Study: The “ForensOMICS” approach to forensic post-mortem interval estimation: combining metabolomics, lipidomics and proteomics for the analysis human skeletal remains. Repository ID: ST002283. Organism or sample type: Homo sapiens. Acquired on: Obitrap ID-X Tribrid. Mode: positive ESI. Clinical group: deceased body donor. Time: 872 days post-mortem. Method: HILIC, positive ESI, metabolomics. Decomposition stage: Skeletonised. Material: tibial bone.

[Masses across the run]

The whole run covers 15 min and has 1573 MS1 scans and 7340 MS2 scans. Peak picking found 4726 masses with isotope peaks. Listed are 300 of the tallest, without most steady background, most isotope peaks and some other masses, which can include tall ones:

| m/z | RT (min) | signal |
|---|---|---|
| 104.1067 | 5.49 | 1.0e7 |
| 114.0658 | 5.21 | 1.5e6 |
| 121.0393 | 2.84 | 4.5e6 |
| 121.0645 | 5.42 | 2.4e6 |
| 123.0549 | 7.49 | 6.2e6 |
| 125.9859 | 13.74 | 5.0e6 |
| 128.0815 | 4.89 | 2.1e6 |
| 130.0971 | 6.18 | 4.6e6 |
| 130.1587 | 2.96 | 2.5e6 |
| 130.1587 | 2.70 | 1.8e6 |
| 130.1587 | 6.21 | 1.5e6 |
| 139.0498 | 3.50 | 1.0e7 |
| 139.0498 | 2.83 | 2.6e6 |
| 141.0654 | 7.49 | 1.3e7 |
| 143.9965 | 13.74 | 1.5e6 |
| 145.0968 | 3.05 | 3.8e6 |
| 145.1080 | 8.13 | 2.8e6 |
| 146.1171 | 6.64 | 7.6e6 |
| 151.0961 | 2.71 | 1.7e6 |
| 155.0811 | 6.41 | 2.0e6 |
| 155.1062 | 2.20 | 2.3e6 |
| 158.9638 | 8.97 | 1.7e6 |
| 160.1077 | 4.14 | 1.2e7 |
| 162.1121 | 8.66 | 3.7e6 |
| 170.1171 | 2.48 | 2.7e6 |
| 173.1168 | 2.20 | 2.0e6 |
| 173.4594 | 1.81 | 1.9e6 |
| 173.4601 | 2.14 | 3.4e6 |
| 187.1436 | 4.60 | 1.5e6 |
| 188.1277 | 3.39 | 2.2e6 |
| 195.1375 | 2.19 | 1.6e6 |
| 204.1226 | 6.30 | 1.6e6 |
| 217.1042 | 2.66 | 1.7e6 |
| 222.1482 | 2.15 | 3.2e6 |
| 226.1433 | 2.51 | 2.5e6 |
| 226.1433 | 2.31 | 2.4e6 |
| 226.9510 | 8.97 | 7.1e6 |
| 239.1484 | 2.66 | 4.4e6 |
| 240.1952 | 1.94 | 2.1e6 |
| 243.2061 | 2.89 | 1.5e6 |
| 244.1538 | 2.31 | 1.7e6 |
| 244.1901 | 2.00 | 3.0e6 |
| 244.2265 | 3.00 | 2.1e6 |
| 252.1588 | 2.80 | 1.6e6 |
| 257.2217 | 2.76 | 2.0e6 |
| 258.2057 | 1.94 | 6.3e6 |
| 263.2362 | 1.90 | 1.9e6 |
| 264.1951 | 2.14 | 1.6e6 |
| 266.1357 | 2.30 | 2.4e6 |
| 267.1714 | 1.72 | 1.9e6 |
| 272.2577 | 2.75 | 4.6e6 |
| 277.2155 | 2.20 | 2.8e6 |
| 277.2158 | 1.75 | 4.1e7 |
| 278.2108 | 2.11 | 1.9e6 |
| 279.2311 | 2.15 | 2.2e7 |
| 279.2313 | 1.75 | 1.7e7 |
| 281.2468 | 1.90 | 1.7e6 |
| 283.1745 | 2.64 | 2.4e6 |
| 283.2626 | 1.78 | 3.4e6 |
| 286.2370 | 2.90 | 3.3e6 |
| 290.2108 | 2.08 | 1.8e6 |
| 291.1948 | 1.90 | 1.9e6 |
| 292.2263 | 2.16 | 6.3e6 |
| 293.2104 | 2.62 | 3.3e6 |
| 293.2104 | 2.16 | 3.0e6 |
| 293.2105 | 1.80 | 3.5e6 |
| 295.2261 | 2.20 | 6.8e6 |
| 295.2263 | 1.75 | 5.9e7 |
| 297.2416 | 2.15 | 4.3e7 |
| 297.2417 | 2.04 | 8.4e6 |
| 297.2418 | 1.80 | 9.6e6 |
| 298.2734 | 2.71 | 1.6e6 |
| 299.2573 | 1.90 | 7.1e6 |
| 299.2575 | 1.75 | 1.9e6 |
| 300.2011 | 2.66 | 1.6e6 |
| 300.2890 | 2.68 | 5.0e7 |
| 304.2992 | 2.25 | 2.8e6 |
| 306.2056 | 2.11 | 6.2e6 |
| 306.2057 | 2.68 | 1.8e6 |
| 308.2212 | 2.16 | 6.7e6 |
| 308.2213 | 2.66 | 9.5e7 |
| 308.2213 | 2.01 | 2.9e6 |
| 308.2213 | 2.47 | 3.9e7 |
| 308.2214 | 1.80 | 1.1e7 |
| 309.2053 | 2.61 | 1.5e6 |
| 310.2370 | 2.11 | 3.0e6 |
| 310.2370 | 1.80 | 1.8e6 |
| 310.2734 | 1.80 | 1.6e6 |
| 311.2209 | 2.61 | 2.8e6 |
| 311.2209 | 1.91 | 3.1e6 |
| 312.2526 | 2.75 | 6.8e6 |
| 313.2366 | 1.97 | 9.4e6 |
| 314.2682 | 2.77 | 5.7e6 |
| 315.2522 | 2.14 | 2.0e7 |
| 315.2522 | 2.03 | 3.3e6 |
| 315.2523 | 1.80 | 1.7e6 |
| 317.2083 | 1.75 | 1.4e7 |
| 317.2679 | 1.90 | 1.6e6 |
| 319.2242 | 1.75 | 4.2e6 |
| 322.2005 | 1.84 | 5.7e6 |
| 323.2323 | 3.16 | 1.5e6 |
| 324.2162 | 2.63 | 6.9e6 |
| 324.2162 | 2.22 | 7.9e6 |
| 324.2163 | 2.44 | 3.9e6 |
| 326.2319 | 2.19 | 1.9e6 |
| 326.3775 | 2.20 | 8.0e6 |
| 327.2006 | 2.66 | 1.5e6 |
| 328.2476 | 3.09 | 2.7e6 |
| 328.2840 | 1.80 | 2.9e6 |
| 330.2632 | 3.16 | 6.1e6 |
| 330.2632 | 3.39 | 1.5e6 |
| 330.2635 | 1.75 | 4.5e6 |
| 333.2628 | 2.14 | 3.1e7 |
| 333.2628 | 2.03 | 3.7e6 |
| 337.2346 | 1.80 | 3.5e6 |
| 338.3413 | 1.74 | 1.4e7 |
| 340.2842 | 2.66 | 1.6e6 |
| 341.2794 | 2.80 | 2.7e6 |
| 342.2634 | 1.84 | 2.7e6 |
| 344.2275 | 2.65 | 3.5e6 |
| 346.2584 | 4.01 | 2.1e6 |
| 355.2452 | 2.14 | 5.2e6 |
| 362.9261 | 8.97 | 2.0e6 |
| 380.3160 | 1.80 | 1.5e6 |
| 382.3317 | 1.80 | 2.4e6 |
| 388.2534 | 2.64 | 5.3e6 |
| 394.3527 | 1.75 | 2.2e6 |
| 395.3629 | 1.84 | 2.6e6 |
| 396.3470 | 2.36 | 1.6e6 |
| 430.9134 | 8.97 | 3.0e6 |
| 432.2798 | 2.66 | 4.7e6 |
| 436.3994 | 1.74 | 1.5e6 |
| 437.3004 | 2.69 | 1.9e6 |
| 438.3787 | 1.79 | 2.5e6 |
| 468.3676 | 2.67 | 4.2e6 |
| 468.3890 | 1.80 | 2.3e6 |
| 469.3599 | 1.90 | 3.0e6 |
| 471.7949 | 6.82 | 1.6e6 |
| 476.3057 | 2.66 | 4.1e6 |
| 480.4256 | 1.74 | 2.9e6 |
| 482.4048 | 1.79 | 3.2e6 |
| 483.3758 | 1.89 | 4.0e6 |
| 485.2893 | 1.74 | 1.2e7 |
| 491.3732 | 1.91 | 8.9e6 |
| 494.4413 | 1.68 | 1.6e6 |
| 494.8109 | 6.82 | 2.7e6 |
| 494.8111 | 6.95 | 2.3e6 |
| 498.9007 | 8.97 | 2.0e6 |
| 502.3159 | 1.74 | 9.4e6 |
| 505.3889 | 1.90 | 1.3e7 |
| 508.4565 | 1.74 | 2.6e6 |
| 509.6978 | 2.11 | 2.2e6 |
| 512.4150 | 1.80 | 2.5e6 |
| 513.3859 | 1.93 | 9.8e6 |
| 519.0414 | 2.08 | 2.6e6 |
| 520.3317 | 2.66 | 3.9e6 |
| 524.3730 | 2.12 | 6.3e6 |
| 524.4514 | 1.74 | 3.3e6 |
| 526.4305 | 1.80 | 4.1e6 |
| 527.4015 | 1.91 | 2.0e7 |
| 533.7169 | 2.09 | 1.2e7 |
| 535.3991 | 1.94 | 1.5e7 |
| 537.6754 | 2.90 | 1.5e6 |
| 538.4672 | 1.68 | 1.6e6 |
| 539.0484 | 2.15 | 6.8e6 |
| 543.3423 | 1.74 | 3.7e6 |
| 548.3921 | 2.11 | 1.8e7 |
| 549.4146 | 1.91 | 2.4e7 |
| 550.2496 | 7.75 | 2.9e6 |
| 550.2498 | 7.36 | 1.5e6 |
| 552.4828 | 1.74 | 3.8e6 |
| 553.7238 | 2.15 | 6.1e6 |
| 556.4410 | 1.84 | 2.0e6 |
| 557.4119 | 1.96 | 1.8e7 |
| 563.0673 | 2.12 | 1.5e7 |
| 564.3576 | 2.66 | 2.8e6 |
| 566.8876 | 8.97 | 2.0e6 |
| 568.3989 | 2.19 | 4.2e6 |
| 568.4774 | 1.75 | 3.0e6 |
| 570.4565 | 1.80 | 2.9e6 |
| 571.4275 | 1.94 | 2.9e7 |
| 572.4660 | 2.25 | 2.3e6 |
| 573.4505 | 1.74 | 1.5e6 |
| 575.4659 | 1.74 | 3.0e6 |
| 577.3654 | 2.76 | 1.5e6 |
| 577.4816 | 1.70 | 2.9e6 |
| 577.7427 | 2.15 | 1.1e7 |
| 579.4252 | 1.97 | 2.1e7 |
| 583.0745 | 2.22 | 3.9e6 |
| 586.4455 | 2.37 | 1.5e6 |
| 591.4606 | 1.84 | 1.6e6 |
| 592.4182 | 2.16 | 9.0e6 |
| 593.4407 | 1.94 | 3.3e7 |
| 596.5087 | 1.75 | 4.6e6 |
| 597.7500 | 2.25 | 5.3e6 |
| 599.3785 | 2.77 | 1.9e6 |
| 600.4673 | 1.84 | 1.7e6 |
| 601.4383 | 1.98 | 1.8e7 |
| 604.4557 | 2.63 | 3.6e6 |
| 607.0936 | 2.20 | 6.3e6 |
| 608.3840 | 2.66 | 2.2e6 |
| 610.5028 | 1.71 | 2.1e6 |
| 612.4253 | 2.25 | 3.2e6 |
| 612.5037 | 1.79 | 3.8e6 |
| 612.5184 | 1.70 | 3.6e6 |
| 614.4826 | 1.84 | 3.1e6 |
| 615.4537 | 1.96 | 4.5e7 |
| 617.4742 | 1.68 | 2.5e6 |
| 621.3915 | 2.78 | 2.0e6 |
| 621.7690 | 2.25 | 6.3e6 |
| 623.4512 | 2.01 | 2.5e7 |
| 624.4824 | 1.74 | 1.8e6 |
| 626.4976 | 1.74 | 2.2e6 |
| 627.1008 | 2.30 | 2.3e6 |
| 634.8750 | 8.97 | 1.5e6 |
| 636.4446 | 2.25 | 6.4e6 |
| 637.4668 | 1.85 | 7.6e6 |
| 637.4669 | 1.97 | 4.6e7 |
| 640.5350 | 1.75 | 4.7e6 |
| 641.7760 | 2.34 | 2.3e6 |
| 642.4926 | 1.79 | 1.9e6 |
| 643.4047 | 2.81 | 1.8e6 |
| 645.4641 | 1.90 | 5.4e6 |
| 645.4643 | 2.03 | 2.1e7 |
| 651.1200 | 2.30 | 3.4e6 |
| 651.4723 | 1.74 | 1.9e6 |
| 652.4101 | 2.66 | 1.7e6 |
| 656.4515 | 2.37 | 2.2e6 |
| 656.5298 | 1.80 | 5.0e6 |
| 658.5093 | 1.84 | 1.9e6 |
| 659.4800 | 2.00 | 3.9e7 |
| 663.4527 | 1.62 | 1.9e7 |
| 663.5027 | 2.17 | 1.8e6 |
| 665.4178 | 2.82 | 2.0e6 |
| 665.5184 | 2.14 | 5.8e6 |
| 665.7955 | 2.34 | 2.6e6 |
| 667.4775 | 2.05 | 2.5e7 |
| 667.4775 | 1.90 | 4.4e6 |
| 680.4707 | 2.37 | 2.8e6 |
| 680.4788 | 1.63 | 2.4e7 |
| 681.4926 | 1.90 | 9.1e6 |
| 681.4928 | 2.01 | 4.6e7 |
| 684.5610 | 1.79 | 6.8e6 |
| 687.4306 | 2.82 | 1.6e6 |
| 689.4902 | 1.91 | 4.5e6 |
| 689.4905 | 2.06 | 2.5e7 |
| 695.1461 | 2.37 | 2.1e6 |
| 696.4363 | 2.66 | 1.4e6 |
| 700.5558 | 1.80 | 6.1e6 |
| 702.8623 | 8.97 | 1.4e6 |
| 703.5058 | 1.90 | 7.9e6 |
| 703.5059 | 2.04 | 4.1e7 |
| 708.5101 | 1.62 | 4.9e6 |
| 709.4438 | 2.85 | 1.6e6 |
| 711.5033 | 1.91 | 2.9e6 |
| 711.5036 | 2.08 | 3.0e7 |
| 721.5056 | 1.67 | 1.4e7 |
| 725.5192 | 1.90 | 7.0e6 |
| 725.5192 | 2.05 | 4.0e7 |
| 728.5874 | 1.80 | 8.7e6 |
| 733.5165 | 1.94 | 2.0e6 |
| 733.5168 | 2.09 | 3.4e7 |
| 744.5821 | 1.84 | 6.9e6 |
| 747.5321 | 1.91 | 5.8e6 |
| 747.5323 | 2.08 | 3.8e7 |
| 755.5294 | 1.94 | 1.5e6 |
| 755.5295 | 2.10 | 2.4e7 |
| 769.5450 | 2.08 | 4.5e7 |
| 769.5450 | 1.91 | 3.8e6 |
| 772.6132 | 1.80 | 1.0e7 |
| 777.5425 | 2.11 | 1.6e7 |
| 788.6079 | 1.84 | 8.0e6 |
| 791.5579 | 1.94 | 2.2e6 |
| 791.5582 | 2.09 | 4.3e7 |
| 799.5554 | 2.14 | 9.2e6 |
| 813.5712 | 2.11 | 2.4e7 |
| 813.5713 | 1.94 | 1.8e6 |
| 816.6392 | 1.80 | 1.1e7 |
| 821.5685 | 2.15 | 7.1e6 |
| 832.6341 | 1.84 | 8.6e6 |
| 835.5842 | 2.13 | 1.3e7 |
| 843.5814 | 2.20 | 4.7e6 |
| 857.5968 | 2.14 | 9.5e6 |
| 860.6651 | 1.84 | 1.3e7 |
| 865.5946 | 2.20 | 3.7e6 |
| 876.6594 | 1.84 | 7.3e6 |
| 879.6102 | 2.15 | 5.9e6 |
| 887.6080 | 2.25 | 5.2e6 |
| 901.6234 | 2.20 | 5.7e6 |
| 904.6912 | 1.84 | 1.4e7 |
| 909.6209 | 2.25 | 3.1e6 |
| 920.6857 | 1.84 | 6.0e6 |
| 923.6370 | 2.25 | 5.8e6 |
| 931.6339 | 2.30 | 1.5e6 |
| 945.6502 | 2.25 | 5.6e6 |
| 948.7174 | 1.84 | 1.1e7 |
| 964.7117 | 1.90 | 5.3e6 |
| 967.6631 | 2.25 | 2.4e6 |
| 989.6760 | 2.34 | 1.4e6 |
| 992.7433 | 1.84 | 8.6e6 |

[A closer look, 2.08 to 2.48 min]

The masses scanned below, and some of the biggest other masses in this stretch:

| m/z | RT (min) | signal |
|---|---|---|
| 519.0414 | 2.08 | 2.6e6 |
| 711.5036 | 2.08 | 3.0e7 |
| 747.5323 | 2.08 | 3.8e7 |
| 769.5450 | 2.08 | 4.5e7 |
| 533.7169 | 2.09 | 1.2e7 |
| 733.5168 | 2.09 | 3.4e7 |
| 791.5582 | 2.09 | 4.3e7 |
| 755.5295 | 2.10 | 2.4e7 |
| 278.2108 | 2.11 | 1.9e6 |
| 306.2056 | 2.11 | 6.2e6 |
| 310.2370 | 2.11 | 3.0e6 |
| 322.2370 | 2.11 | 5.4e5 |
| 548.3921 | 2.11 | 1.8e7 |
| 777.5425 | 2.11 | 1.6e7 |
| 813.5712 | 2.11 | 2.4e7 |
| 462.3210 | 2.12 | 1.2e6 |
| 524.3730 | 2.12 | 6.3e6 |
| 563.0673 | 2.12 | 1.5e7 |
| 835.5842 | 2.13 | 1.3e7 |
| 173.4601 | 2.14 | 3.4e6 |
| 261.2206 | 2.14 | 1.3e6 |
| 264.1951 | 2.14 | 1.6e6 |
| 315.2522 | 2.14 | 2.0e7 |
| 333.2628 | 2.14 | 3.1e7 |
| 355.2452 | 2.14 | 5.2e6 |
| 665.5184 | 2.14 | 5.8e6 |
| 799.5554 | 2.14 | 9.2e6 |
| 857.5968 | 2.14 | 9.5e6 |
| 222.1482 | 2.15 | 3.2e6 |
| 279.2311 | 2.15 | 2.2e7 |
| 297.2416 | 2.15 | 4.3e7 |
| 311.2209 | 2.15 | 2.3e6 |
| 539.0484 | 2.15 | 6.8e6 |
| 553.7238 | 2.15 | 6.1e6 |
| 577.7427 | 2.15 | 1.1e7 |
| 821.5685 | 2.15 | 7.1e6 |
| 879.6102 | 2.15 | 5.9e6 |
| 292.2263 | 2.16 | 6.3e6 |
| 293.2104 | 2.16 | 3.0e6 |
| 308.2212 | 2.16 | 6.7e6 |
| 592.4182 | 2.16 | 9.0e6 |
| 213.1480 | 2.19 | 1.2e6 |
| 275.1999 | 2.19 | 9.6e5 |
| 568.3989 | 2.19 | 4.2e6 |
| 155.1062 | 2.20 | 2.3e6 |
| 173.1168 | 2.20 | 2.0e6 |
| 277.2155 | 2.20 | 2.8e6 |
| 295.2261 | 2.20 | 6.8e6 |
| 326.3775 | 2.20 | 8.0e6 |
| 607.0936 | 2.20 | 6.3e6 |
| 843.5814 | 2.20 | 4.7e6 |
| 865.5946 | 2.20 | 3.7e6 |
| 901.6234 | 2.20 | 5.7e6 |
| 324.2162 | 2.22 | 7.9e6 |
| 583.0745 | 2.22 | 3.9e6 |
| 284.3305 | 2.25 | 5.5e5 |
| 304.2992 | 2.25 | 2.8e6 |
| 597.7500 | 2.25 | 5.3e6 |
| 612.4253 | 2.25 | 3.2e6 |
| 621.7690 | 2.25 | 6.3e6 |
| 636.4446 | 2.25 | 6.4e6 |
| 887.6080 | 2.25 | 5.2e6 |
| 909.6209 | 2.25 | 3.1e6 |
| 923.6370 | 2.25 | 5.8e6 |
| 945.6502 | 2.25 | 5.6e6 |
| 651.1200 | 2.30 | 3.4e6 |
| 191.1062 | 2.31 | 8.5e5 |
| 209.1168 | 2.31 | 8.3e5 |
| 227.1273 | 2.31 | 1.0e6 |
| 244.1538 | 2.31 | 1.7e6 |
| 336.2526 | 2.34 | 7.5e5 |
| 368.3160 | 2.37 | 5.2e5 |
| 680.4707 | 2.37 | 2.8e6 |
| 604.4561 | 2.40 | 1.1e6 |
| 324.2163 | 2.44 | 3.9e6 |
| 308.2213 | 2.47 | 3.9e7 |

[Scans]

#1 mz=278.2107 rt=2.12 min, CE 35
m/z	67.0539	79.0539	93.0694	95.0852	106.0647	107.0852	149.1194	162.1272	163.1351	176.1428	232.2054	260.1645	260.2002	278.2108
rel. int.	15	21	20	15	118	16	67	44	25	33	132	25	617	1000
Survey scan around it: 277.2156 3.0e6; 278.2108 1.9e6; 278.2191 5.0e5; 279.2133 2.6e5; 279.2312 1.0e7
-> Likely formula C17H27NO2 ([M+H]+, ion C17H28NO2+). Likely class: Pyridines and derivatives.
Peak assignments: 278.2108: C17H28NO2+ (precursor) | 260.2002: C17H26NO+ (H2O lost) | 232.2054: C16H26N+ (CH2O2 lost) | 176.1428: C12H18N+ (C5H10O2 lost) | 162.1272: C11H16N+ (C6H12O2 lost) | 149.1194: C10H15N+• | 106.0647: C7H8N+ (C10H20O2 lost)
Chance of each structure for C17H27NO2 [M+H]+: CCCCc1ccc(CCCCCCCC(=O)O)nc1 (in silico) 12% | none of these 88%

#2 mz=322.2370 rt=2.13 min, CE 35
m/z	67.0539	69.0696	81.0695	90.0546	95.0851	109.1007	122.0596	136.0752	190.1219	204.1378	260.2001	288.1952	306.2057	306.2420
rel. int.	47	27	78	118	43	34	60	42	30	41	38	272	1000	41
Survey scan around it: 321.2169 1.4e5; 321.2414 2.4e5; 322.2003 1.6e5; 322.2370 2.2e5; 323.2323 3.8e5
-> Likely formula C19H31NO3 ([M+H]+, ion C19H32NO3+).
Peak assignments: 306.2057: C18H28NO3+ (CH4 lost) | 288.1952: C18H26NO2+ | 204.1378: C13H18NO+ (C6H14O2 lost) | 136.0752: C8H10NO+ (C11H22O2 lost) | 122.0596: C7H8NO+ | 95.0851: C7H11+ | 90.0546: C3H8NO2+ | 81.0695: C6H9+ | 67.0539: C5H7+

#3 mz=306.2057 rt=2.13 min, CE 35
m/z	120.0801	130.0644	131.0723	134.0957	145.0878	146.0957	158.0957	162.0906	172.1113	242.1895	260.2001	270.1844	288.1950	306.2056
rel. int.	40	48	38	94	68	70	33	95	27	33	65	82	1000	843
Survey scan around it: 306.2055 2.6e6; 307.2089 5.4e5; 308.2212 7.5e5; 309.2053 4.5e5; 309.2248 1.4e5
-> Composition C18H28NO3+; not identified further.
Peak assignments: 306.2056: C18H28NO3+ (precursor) | 288.1950: C18H26NO2+ (H2O lost) | 270.1844: C18H24NO+ (2 H2O lost) | 260.2001: C17H26NO+ (CH2O2 lost) | 162.0906: C10H12NO+ (C8H16O2 lost) | 146.0957: C10H12N+ (C8H16O3 lost) | 134.0957: C9H12N+ (C9H16O3 lost) | 130.0644: C9H8N+ (C9H20O3 lost) | 120.0801: C8H10N+ (C10H18O3 lost)

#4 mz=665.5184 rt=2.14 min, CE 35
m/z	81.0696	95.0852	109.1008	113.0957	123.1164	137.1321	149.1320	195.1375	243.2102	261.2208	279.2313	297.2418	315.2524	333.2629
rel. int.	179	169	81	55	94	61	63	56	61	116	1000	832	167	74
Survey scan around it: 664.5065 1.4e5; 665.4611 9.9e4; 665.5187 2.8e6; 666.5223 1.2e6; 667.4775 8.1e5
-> Likely formula C18H36O5 ([2M+H]+, ion C36H73O10+). Likely class: Fatty Acyls. This ion alone may not settle the call.
Peak assignments: 333.2629: C18H37O5+ | 315.2524: C18H35O4+ | 297.2418: C18H33O3+ | 279.2313: C18H31O2+ | 261.2208: C18H29O+ | 243.2102: C18H27+ | 195.1375: C12H19O2+ | 149.1320: C11H17+ | 137.1321: C10H17+ | 123.1164: C9H15+ | 113.0957: C7H13O+ | 109.1008: C8H13+ | 95.0852: C7H11+ | 81.0696: C6H9+

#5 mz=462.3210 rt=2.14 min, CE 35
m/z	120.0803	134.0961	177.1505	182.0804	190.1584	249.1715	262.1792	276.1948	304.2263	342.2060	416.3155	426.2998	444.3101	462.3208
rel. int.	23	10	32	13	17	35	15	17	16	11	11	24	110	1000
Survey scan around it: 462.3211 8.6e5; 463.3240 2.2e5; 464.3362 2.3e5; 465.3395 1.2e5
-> The ion is best explained as C27H44NO5+.
Peak assignments: 462.3208: C27H44NO5+ (precursor) | 444.3101: C27H42NO4+ (H2O lost) | 426.2998: C27H40NO3+ (2 H2O lost) | 416.3155: C26H42NO3+ (CH2O2 lost) | 304.2263: C19H30NO2+ (C8H14O3 lost) | 276.1948: C17H26NO2+ (C10H18O3 lost) | 262.1792: C16H24NO2+ | 249.1715: C15H23NO2+• | 190.1584: C13H20N+ | 182.0804: C9H12NO3+ | 177.1505: C12H19N+• | 134.0961: C9H12N+ | 120.0803: C8H10N+

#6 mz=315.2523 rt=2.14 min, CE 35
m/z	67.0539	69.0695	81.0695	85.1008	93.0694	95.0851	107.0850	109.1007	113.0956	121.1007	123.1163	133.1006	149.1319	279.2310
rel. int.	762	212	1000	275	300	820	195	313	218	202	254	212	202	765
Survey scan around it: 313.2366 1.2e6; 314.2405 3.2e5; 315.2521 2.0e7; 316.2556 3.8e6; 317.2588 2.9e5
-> Composition C18H35O4+; not identified further. Likely class: Fatty Acyls.
Peak assignments: 279.2310: C18H31O2+ (2 H2O lost) | 149.1319: C11H17+ | 133.1006: C10H13+ | 123.1163: C9H15+ (C9H20O4 lost) | 121.1007: C9H13+ | 113.0956: C7H13O+ | 109.1007: C8H13+ | 107.0850: C8H11+ | 95.0851: C7H11+ | 93.0694: C7H9+ | 85.1008: C6H13+ | 81.0695: C6H9+ | 69.0695: C5H9+ | 67.0539: C5H7+

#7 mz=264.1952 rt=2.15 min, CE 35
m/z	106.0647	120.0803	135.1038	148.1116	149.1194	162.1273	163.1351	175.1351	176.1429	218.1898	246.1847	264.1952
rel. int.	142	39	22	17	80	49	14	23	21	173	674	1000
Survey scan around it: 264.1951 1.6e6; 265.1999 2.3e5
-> Likely formula C16H25NO2 ([M+H]+, ion C16H26NO2+).
Peak assignments: 264.1952: C16H26NO2+ (precursor) | 246.1847: C16H24NO+ (H2O lost) | 218.1898: C15H24N+ (CH2O2 lost) | 162.1273: C11H16N+ (C5H10O2 lost) | 149.1194: C10H15N+• | 120.0803: C8H10N+ (C8H16O2 lost) | 106.0647: C7H8N+ (C9H18O2 lost)
Chance of each structure for C16H25NO2 [M+H]+: 11-pyridin-4-ylundecanoic acid, O=C(O)CCCCCCCCCCc1ccncc1 10% | 11-pyridin-2-ylundecanoic acid, O=C(O)CCCCCCCCCCc1ccccn1 9% | none of these 81%

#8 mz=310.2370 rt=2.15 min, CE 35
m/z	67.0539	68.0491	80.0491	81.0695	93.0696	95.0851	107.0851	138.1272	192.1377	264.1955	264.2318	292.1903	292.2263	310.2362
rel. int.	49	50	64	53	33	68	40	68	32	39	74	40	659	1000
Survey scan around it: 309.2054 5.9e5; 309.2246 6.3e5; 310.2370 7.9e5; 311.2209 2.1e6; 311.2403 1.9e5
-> Composition C18H32NO3+; not identified further.
Peak assignments: 310.2362: C18H32NO3+ (precursor) | 292.2263: C18H30NO2+ (H2O lost) | 264.2318: C17H30NO+ (CH2O2 lost) | 264.1955: C16H26NO2+ (C2H6O lost) | 192.1377: C12H18NO+ (C6H14O2 lost) | 138.1272: C9H16N+ (C9H16O3 lost) | 107.0851: C8H11+ | 95.0851: C7H11+ | 93.0696: C7H9+ | 81.0695: C6H9+ | 80.0491: C5H6N+ | 68.0491: C4H6N+ | 67.0539: C5H7+

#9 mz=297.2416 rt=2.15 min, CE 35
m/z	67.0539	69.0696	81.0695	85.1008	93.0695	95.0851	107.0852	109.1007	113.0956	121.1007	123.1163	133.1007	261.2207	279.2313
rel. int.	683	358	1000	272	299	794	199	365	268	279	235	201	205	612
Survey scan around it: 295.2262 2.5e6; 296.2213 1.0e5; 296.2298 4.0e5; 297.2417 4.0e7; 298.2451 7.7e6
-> Appears at about the same time as scan 4, and together they fit one molecule, C18H36O5, as [2M+H]+ there and [M+H-2H2O]+ here. That would make the ion C18H33O3+.
Peak assignments: 279.2313: C18H31O2+ (H2O lost) | 261.2207: C18H29O+ (2 H2O lost) | 133.1007: C10H13+ | 123.1163: C9H15+ (C9H18O3 lost) | 121.1007: C9H13+ (C9H20O3 lost) | 113.0956: C7H13O+ (C11H20O2 lost) | 109.1007: C8H13+ (C10H20O3 lost) | 107.0852: C8H11+ (C10H22O3 lost) | 95.0851: C7H11+ | 93.0695: C7H9+ | 85.1008: C6H13+ | 81.0695: C6H9+ | 69.0696: C5H9+ | 67.0539: C5H7+

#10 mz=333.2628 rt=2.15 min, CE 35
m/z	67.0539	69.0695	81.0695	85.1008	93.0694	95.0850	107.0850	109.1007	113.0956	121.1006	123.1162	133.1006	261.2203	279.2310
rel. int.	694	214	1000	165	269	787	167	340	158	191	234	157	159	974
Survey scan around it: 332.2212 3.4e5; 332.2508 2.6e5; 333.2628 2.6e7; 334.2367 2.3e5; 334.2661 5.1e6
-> Comes out with scan 4, and together they fit one molecule, C18H36O5, as [2M+H]+ there and [M+H]+ here. The ion is then C18H37O5+.
Peak assignments: 279.2310: C18H31O2+ (3 H2O lost) | 261.2203: C18H29O+ | 133.1006: C10H13+ | 123.1162: C9H15+ | 121.1006: C9H13+ | 113.0956: C7H13O+ | 109.1007: C8H13+ | 107.0850: C8H11+ | 95.0850: C7H11+ | 93.0694: C7H9+ | 85.1008: C6H13+ | 81.0695: C6H9+ | 69.0695: C5H9+ | 67.0539: C5H7+

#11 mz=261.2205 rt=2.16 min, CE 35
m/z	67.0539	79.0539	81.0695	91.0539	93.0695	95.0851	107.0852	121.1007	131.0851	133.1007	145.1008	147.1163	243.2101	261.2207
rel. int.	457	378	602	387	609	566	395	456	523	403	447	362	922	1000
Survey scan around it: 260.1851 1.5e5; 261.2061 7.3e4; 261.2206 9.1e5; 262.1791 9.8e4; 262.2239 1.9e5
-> Appears at about the same time as scan 4, whose fragments include this mass, so it may be a piece broken off in the ion source. From this scan alone: Composition C18H29O+; not identified further. Likely class: Fatty Acyls.
Peak assignments: 261.2207: C18H29O+ (precursor) | 243.2101: C18H27+ (H2O lost) | 147.1163: C11H15+ (C7H14O lost) | 145.1008: C11H13+ (C7H16O lost) | 133.1007: C10H13+ (C8H16O lost) | 131.0851: C10H11+ (C8H18O lost) | 121.1007: C9H13+ (C9H16O lost) | 107.0852: C8H11+ (C10H18O lost) | 95.0851: C7H11+ (C11H18O lost) | 93.0695: C7H9+ (C11H20O lost) | 91.0539: C7H7+ (C11H22O lost) | 81.0695: C6H9+ (C12H20O lost) | 79.0539: C6H7+ (C12H22O lost) | 67.0539: C5H7+ (C13H22O lost)

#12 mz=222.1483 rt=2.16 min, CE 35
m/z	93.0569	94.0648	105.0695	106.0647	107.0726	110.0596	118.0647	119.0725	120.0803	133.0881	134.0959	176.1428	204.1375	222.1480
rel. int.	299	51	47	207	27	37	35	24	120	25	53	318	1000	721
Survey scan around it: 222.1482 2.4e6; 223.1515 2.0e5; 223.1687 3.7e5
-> Composition C13H20NO2+; not identified further.
Peak assignments: 222.1480: C13H20NO2+ (precursor) | 204.1375: C13H18NO+ (H2O lost) | 176.1428: C12H18N+ (CH2O2 lost) | 134.0959: C9H12N+ (C4H8O2 lost) | 120.0803: C8H10N+ (C5H10O2 lost) | 106.0647: C7H8N+ (C6H12O2 lost) | 105.0695: C8H9+ (C5H11NO2 lost) | 94.0648: C6H8N+ (C7H12O2 lost) | 93.0569: C6H7N+•

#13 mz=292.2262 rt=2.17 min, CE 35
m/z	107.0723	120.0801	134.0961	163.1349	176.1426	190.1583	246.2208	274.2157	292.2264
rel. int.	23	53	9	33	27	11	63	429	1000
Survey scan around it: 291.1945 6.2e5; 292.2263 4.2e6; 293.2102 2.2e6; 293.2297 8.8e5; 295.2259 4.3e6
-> Composition C18H30NO2+; not identified further.
Peak assignments: 292.2264: C18H30NO2+ (precursor) | 274.2157: C18H28NO+ (H2O lost) | 246.2208: C17H28N+ (CH2O2 lost) | 176.1426: C12H18N+ (C6H12O2 lost) | 120.0801: C8H10N+ (C10H20O2 lost)

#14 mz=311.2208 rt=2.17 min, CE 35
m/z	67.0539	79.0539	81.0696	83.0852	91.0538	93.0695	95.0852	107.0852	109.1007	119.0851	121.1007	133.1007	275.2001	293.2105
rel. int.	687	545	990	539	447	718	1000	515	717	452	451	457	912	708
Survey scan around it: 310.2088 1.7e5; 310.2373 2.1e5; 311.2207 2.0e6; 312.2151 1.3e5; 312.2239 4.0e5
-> Composition C18H31O4+; not identified further. Likely class: Fatty Acyls.
Peak assignments: 293.2105: C18H29O3+ (H2O lost) | 275.2001: C18H27O2+ (2 H2O lost) | 133.1007: C10H13+ (C8H18O4 lost) | 121.1007: C9H13+ (C9H18O4 lost) | 119.0851: C9H11+ (C9H20O4 lost) | 109.1007: C8H13+ | 107.0852: C8H11+ | 95.0852: C7H11+ | 93.0695: C7H9+ | 91.0538: C7H7+ | 83.0852: C6H11+ | 81.0696: C6H9+ | 79.0539: C6H7+ | 67.0539: C5H7+

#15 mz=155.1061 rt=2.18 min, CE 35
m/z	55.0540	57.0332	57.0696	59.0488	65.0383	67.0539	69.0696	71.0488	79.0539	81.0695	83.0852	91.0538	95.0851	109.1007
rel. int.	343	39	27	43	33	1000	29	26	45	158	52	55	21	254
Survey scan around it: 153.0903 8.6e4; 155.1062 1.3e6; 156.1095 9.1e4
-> Composition C9H15O2+; not identified further.
Peak assignments: 109.1007: C8H13+ (CH2O2 lost) | 91.0538: C7H7+ | 83.0852: C6H11+ (C3H4O2 lost) | 81.0695: C6H9+ (C3H6O2 lost) | 79.0539: C6H7+ (C3H8O2 lost) | 67.0539: C5H7+ (C4H8O2 lost) | 59.0488: C3H7O+ (C6H8O lost) | 55.0540: C4H7+ (C5H8O2 lost)

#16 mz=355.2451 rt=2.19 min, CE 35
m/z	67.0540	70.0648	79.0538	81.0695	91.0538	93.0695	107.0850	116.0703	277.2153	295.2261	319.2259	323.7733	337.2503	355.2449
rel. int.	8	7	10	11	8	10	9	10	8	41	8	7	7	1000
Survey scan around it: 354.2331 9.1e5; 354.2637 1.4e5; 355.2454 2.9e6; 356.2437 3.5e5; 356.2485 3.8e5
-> Not annotated.

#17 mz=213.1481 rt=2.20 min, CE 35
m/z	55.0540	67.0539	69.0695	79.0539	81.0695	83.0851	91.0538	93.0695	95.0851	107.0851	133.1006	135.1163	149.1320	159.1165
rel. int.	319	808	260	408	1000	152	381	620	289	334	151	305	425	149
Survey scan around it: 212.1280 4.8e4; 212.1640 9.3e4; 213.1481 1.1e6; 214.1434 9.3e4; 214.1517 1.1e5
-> Composition C12H21O3+; not identified further.
Peak assignments: 159.1165: C12H15+ (3 H2O lost) | 149.1320: C11H17+ (CH2O2 + H2O lost) | 135.1163: C10H15+ (C2H6O3 lost) | 133.1006: C10H13+ | 107.0851: C8H11+ (C4H10O3 lost) | 95.0851: C7H11+ (C5H10O3 lost) | 93.0695: C7H9+ (C5H12O3 lost) | 91.0538: C7H7+ | 83.0851: C6H11+ (C6H10O3 lost) | 81.0695: C6H9+ (C6H12O3 lost) | 79.0539: C6H7+ (C6H14O3 lost) | 69.0695: C5H9+ (C7H12O3 lost) | 67.0539: C5H7+ (C7H14O3 lost) | 55.0540: C4H7+ (C8H14O3 lost)

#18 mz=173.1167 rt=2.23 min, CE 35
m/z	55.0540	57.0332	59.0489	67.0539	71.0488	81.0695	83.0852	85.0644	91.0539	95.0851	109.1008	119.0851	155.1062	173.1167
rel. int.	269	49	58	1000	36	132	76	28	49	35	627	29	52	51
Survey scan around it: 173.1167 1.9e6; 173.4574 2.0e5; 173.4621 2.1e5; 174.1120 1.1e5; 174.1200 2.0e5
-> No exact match. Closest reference: FA 9:2 ([M+H]+ 155.1067), shifted by +18.0106 (+H2O). That gives C9H17O3+. Suggests water added: a hydrated form, or a less dehydrated ion of the same compound. Treat the relationship as a lead only.
Peak assignments: 173.1167: C9H17O3+ (precursor) | 155.1062: C9H15O2+ (H2O lost) | 119.0851: C9H11+ (3 H2O lost) | 109.1008: C8H13+ (CH2O2 + H2O lost) | 95.0851: C7H11+ (C2H6O3 lost) | 91.0539: C7H7+ | 85.0644: C5H9O+ (C4H8O2 lost) | 83.0852: C6H11+ (C3H6O3 lost) | 81.0695: C6H9+ (C3H8O3 lost) | 71.0488: C4H7O+ (C5H10O2 lost) | 67.0539: C5H7+ (C4H10O3 lost) | 59.0489: C3H7O+ (C6H10O2 lost) | 57.0332: C3H5O+ (C6H12O2 lost) | 55.0540: C4H7+ (C5H10O3 lost)

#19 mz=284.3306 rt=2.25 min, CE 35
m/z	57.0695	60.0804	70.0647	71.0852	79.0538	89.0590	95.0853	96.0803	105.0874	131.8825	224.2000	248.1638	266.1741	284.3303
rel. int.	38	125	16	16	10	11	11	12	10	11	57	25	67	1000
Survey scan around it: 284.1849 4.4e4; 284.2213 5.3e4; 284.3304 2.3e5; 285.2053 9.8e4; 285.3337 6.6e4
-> [M]+ of C19H42N; probably cetrimonium, CCCCCCCCCCCCCCCC[N+](C)(C)C or a near isomer. Likely class: Organonitrogen compounds.
Peak assignments: 284.3303: C19H42N+ (precursor) | 71.0852: C5H11+ | 60.0804: C3H10N+ | 57.0695: C4H9+

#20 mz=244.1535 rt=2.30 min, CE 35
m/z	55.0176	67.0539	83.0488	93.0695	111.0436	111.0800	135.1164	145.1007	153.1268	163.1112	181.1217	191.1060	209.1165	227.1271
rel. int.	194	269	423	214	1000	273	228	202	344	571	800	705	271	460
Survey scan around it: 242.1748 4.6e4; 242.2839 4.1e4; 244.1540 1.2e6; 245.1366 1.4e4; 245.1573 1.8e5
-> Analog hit: 4-Oxododecanedioic acid | O=C(O)CCCCCCCC(=O)CCC(=O)O | [M+NH4]+ | delta -18.0106 | -H2O. That gives C12H22NO4+. The scaffold is a hypothesis.
Peak assignments: 227.1271: C12H19O4+ (NH3 lost) | 209.1165: C12H17O3+ (H2O + NH3 lost) | 191.1060: C12H15O2+ (2 H2O + NH3 lost) | 181.1217: C11H17O2+ (CH5NO2 lost) | 163.1112: C11H15O+ | 153.1268: C10H17O+ (C2H5NO3 lost) | 145.1007: C11H13+ | 135.1164: C10H15+ (C2H7NO4 lost) | 111.0800: C7H11O+ (C5H11NO3 lost) | 111.0436: C6H7O2+ (C6H15NO2 lost) | 93.0695: C7H9+ (C5H13NO4 lost) | 83.0488: C5H7O+ (C7H15NO3 lost)

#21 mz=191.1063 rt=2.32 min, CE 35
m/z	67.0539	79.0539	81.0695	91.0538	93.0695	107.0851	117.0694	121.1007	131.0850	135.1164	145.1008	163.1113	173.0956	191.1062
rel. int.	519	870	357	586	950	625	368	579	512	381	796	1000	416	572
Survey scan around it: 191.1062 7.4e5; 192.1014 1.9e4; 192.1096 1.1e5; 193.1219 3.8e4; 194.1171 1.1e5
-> Comes out with scan 20, which has this ion among its fragments, so it may be a piece broken off in the ion source. Going by this scan only: Composition C12H15O2+; not identified further.
Peak assignments: 191.1062: C12H15O2+ (precursor) | 173.0956: C12H13O+ (H2O lost) | 163.1113: C11H15O+ (CO lost) | 145.1008: C11H13+ (CH2O2 lost) | 135.1164: C10H15+ (C2O2 lost) | 131.0850: C10H11+ (C2H4O2 lost) | 121.1007: C9H13+ (C3H2O2 lost) | 117.0694: C9H9+ (C3H6O2 lost) | 107.0851: C8H11+ (C4H4O2 lost) | 93.0695: C7H9+ (C5H6O2 lost) | 91.0538: C7H7+ (C5H8O2 lost) | 81.0695: C6H9+ (C6H6O2 lost) | 79.0539: C6H7+ (C6H8O2 lost) | 67.0539: C5H7+ (C7H8O2 lost)

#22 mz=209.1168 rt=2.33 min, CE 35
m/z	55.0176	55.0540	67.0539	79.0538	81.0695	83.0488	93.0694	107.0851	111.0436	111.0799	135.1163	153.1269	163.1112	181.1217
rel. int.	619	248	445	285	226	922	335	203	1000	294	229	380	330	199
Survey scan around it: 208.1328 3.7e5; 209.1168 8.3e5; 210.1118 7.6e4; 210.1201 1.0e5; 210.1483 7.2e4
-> Elutes with scan 20, whose fragments include this mass, so it may be a piece formed before the scan. Going by this scan only: Composition C12H17O3+; not identified further.
Peak assignments: 181.1217: C11H17O2+ (CO lost) | 163.1112: C11H15O+ (CH2O2 lost) | 153.1269: C10H17O+ (C2O2 lost) | 135.1163: C10H15+ (C2H2O3 lost) | 111.0799: C7H11O+ (C5H6O2 lost) | 111.0436: C6H7O2+ (C6H10O lost) | 107.0851: C8H11+ (C4H6O3 lost) | 93.0694: C7H9+ (C5H8O3 lost) | 83.0488: C5H7O+ (C7H10O2 lost) | 81.0695: C6H9+ (C6H8O3 lost) | 79.0538: C6H7+ (C6H10O3 lost) | 67.0539: C5H7+ (C7H10O3 lost) | 55.0540: C4H7+ (C8H10O3 lost) | 55.0176: C3H3O+ (C9H14O2 lost)

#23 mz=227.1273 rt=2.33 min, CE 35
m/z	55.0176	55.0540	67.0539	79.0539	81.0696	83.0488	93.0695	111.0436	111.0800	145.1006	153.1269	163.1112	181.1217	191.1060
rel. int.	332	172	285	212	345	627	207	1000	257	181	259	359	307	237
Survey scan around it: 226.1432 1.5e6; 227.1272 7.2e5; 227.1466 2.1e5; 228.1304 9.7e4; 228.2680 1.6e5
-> Elutes with scan 20, whose fragments include this mass, so it may be a piece formed before the scan. From this scan alone: Composition C12H19O4+; not identified further.
Peak assignments: 191.1060: C12H15O2+ (2 H2O lost) | 181.1217: C11H17O2+ (CH2O2 lost) | 163.1112: C11H15O+ (CH2O2 + H2O lost) | 153.1269: C10H17O+ (C2H2O3 lost) | 145.1006: C11H13+ | 111.0800: C7H11O+ (C5H8O3 lost) | 111.0436: C6H7O2+ (C6H12O2 lost) | 93.0695: C7H9+ (C5H10O4 lost) | 83.0488: C5H7O+ (C7H12O3 lost) | 81.0696: C6H9+ (C6H10O4 lost) | 79.0539: C6H7+ (C6H12O4 lost) | 67.0539: C5H7+ (C7H12O4 lost) | 55.0540: C4H7+ (C8H12O4 lost) | 55.0176: C3H3O+ (C9H16O3 lost)

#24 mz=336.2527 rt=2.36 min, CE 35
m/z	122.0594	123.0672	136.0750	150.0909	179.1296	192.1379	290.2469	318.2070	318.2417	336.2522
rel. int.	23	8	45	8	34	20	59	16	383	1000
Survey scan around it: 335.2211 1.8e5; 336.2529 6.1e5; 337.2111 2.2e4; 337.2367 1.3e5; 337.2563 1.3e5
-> Likely formula C20H33NO3 ([M+H]+, ion C20H34NO3+).
Peak assignments: 336.2522: C20H34NO3+ (precursor) | 318.2417: C20H32NO2+ (H2O lost) | 290.2469: C19H32NO+ (CH2O2 lost) | 192.1379: C12H18NO+ (C8H16O2 lost) | 136.0750: C8H10NO+ | 122.0594: C7H8NO+

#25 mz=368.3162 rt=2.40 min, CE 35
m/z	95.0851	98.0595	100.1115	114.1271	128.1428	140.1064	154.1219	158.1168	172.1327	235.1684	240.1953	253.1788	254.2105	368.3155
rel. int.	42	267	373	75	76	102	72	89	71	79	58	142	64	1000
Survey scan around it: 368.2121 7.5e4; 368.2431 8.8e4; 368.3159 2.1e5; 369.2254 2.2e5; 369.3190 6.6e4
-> Tentative composition C22H42NO3+.
Peak assignments: 368.3155: C22H42NO3+ (precursor) | 254.2105: C15H28NO2+ (C7H14O lost) | 253.1788: C15H25O3+ (C7H17N lost) | 240.1953: C14H26NO2+ (C8H16O lost) | 172.1327: C9H18NO2+ (C13H24O lost) | 158.1168: C8H16NO2+ | 154.1219: C9H16NO+ | 140.1064: C8H14NO+ | 128.1428: C8H18N+ | 114.1271: C7H16N+ | 100.1115: C6H14N+ | 98.0595: C5H8NO+ | 95.0851: C7H11+

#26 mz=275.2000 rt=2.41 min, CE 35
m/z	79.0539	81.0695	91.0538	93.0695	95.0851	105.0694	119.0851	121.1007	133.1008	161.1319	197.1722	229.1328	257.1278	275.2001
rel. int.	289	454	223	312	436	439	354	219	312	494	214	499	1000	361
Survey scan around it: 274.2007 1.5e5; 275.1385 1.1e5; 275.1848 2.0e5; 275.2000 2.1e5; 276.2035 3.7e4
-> Composition C18H27O2+; not identified further. The spectrum may be mixed.
Peak assignments: 275.2001: C18H27O2+ (precursor) | 161.1319: C12H17+ (C6H10O2 lost) | 133.1008: C10H13+ (C8H14O2 lost) | 121.1007: C9H13+ (C9H14O2 lost) | 119.0851: C9H11+ (C9H16O2 lost) | 105.0694: C8H9+ (C10H18O2 lost) | 95.0851: C7H11+ (C11H16O2 lost) | 93.0695: C7H9+ (C11H18O2 lost) | 91.0538: C7H7+ (C11H20O2 lost) | 81.0695: C6H9+ (C12H18O2 lost) | 79.0539: C6H7+ (C12H20O2 lost)

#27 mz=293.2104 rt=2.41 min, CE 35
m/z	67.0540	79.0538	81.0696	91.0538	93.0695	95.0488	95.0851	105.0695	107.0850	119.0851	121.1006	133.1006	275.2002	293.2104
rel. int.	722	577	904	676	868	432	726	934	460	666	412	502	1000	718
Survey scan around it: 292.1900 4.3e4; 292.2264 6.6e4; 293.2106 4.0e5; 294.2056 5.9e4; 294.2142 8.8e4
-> Composition C18H29O3+; not identified further. Likely class: Fatty Acyls.
Peak assignments: 293.2104: C18H29O3+ (precursor) | 275.2002: C18H27O2+ (H2O lost) | 133.1006: C10H13+ (C8H16O3 lost) | 121.1006: C9H13+ (C9H16O3 lost) | 119.0851: C9H11+ (C9H18O3 lost) | 107.0850: C8H11+ (C10H18O3 lost) | 105.0695: C8H9+ (C10H20O3 lost) | 95.0851: C7H11+ (C11H18O3 lost) | 95.0488: C6H7O+ (C12H22O2 lost) | 93.0695: C7H9+ | 91.0538: C7H7+ | 81.0696: C6H9+ | 79.0538: C6H7+ | 67.0540: C5H7+

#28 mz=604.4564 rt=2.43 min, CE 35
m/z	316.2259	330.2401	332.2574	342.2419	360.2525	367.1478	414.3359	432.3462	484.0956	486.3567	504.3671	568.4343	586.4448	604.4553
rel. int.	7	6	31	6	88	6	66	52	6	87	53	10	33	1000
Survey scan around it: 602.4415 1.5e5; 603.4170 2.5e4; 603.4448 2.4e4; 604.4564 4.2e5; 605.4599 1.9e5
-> Precursor ion composition C36H62NO6+; no structure assigned.
Peak assignments: 604.4553: C36H62NO6+ (precursor) | 586.4448: C36H60NO5+ (H2O lost) | 568.4343: C36H58NO4+ (2 H2O lost) | 504.3671: C30H50NO5+ (C6H12O lost) | 486.3567: C30H48NO4+ (C6H14O2 lost) | 432.3462: C27H46NO3+ (C9H16O3 lost) | 414.3359: C27H44NO2+ (C9H18O4 lost) | 360.2525: C22H34NO3+ | 342.2419: C22H32NO2+ | 332.2574: C21H34NO2+ | 316.2259: C20H30NO2+

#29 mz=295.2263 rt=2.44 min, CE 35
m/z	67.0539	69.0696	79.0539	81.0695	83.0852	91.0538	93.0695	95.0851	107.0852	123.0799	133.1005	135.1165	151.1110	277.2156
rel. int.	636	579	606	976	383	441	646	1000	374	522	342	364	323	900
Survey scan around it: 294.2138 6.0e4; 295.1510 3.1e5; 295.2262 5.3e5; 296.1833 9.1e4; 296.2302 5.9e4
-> Composition C18H31O3+; not identified further.
Peak assignments: 277.2156: C18H29O2+ (H2O lost) | 151.1110: C10H15O+ (C8H16O2 lost) | 135.1165: C10H15+ (C8H16O3 lost) | 133.1005: C10H13+ (C8H18O3 lost) | 123.0799: C8H11O+ (C10H20O2 lost) | 107.0852: C8H11+ (C10H20O3 lost) | 95.0851: C7H11+ | 93.0695: C7H9+ | 91.0538: C7H7+ | 83.0852: C6H11+ | 81.0695: C6H9+ | 79.0539: C6H7+ | 69.0696: C5H9+ | 67.0539: C5H7+

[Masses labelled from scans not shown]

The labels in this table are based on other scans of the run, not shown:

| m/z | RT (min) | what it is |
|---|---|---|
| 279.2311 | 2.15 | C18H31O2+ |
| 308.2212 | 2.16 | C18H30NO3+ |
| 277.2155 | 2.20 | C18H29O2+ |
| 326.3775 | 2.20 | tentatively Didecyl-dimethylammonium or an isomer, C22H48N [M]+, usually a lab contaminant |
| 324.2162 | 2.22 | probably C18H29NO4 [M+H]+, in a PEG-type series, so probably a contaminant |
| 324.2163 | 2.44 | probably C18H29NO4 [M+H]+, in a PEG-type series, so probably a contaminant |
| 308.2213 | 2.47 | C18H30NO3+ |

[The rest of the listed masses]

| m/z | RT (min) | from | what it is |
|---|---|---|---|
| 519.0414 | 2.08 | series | likely a PEG-type polymer or detergent, in a series 44.026 Da apart in neutral mass |
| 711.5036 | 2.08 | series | likely a PEG-type polymer or detergent, in a series 44.026 Da apart in neutral mass |
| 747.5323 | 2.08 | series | likely a PEG-type polymer or detergent, in a series 44.026 Da apart in neutral mass |
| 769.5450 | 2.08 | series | likely a PEG-type polymer or detergent, in a series 44.026 Da apart in neutral mass |
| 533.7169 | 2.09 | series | likely a PEG-type polymer or detergent, in a series 44.026 Da apart in neutral mass |
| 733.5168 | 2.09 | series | likely a PEG-type polymer or detergent, in a series 44.026 Da apart in neutral mass |
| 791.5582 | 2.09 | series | likely a PEG-type polymer or detergent, in a series 44.026 Da apart in neutral mass |
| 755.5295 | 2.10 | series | likely a PEG-type polymer or detergent, in a series 44.026 Da apart in neutral mass |
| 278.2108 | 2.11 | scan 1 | probably C17H27NO2 [M+H]+ |
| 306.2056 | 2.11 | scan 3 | C18H28NO3+ |
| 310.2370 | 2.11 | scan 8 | C18H32NO3+, in a PEG-type series, so probably a contaminant |
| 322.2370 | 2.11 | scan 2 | probably C19H31NO3 [M+H]+ |
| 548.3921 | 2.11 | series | likely a PEG-type polymer or detergent, in a series 44.026 Da apart in neutral mass |
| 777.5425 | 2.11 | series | likely a PEG-type polymer or detergent, in a series 44.026 Da apart in neutral mass |
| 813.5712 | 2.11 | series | likely a PEG-type polymer or detergent, in a series 44.026 Da apart in neutral mass |
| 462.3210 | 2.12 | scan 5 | C27H44NO5+ |
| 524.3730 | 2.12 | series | likely a PEG-type polymer or detergent, in a series 44.026 Da apart in neutral mass |
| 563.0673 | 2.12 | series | likely a PEG-type polymer or detergent, in a series 44.026 Da apart in neutral mass |
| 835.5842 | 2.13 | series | likely a PEG-type polymer or detergent, in a series 44.026 Da apart in neutral mass |
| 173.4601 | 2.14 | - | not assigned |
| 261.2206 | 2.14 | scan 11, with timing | C18H29O+, probably an in-source fragment of the molecule that gives 665.5184 (C18H36O5) |
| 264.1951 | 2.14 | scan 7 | probably C16H25NO2 [M+H]+ |
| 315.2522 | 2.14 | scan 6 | C18H35O4+ |
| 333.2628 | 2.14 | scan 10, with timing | probably [M+H]+ of the molecule that gives 665.5184 (C18H36O5) |
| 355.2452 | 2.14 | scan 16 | not assigned |
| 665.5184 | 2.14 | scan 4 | probably C18H36O5 [2M+H]+ |
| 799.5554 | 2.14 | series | likely a PEG-type polymer or detergent, in a series 44.026 Da apart in neutral mass |
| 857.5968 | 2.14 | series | likely a PEG-type polymer or detergent, in a series 44.026 Da apart in neutral mass |
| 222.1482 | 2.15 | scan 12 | C13H20NO2+ |
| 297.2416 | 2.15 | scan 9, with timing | probably [M+H-2H2O]+ of the molecule that gives 665.5184 (C18H36O5) |
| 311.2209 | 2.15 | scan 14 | C18H31O4+ |
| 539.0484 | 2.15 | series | likely a PEG-type polymer or detergent, in a series 44.026 Da apart in neutral mass |
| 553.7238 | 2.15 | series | likely a PEG-type polymer or detergent, in a series 44.026 Da apart in neutral mass |
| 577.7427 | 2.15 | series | likely a PEG-type polymer or detergent, in a series 44.026 Da apart in neutral mass |
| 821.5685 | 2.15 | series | likely a PEG-type polymer or detergent, in a series 44.026 Da apart in neutral mass |
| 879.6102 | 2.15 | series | likely a PEG-type polymer or detergent, in a series 44.026 Da apart in neutral mass |
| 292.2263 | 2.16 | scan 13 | C18H30NO2+ |
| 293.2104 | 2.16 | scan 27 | C18H29O3+ |
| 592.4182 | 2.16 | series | likely a PEG-type polymer or detergent, in a series 44.026 Da apart in neutral mass |
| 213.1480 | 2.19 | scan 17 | C12H21O3+ |
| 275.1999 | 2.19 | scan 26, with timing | C18H27O2+, probably an in-source fragment of the molecule that gives 293.2104 (C18H29O3+) |
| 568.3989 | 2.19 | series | likely a PEG-type polymer or detergent, in a series 44.026 Da apart in neutral mass |
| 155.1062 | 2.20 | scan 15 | C9H15O2+ |
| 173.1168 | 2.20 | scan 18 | C9H17O3+ |
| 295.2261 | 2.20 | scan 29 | C18H31O3+ |
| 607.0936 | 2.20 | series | likely a PEG-type polymer or detergent, in a series 44.026 Da apart in neutral mass |
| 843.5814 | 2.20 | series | likely a PEG-type polymer or detergent, in a series 44.026 Da apart in neutral mass |
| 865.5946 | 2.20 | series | likely a PEG-type polymer or detergent, in a series 44.026 Da apart in neutral mass |
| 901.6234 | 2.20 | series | likely a PEG-type polymer or detergent, in a series 44.026 Da apart in neutral mass |
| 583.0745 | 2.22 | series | likely a PEG-type polymer or detergent, in a series 44.026 Da apart in neutral mass |
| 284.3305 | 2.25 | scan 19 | likely cetrimonium or an isomer, C19H42N [M]+, usually a lab contaminant |
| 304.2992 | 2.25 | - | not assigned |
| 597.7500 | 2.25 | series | likely a PEG-type polymer or detergent, in a series 44.026 Da apart in neutral mass |
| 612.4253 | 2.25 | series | likely a PEG-type polymer or detergent, in a series 44.026 Da apart in neutral mass |
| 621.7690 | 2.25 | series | likely a PEG-type polymer or detergent, in a series 44.026 Da apart in neutral mass |
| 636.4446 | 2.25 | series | likely a PEG-type polymer or detergent, in a series 44.026 Da apart in neutral mass |
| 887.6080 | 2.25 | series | likely a PEG-type polymer or detergent, in a series 44.026 Da apart in neutral mass |
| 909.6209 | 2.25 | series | likely a PEG-type polymer or detergent, in a series 44.026 Da apart in neutral mass |
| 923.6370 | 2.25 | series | likely a PEG-type polymer or detergent, in a series 44.026 Da apart in neutral mass |
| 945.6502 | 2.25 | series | likely a PEG-type polymer or detergent, in a series 44.026 Da apart in neutral mass |
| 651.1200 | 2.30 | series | likely a PEG-type polymer or detergent, in a series 44.026 Da apart in neutral mass |
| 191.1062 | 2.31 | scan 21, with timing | probably [M+H-2H2O]+ of the molecule that gives 244.1538 (C12H18O4) |
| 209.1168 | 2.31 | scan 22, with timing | probably [M+H-H2O]+ of the molecule that gives 244.1538 (C12H18O4) |
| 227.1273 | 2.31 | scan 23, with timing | probably [M+H]+ of the molecule that gives 244.1538 (C12H18O4) |
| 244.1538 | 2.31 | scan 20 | C12H22NO4+, which with 227.1273, 209.1168 and 191.1062 fits [M+NH4]+ of C12H18O4 |
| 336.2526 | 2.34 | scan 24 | probably C20H33NO3 [M+H]+ |
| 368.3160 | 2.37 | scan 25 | tentatively C22H42NO3+ |
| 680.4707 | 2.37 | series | likely a PEG-type polymer or detergent, in a series 44.026 Da apart in neutral mass |
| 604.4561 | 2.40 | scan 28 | C36H62NO6+ |

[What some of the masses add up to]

- At 2.14 min, 4 masses probably come from one molecule, C18H36O5: 665.5184 [2M+H]+, 333.2628 [M+H]+, 297.2416 [M+H-2H2O]+ and 261.2206 fragment.
- At 2.31 min, 4 masses probably come from one molecule, C12H18O4: 244.1538 [M+NH4]+, 227.1273 [M+H]+, 209.1168 [M+H-H2O]+ and 191.1062 [M+H-2H2O]+.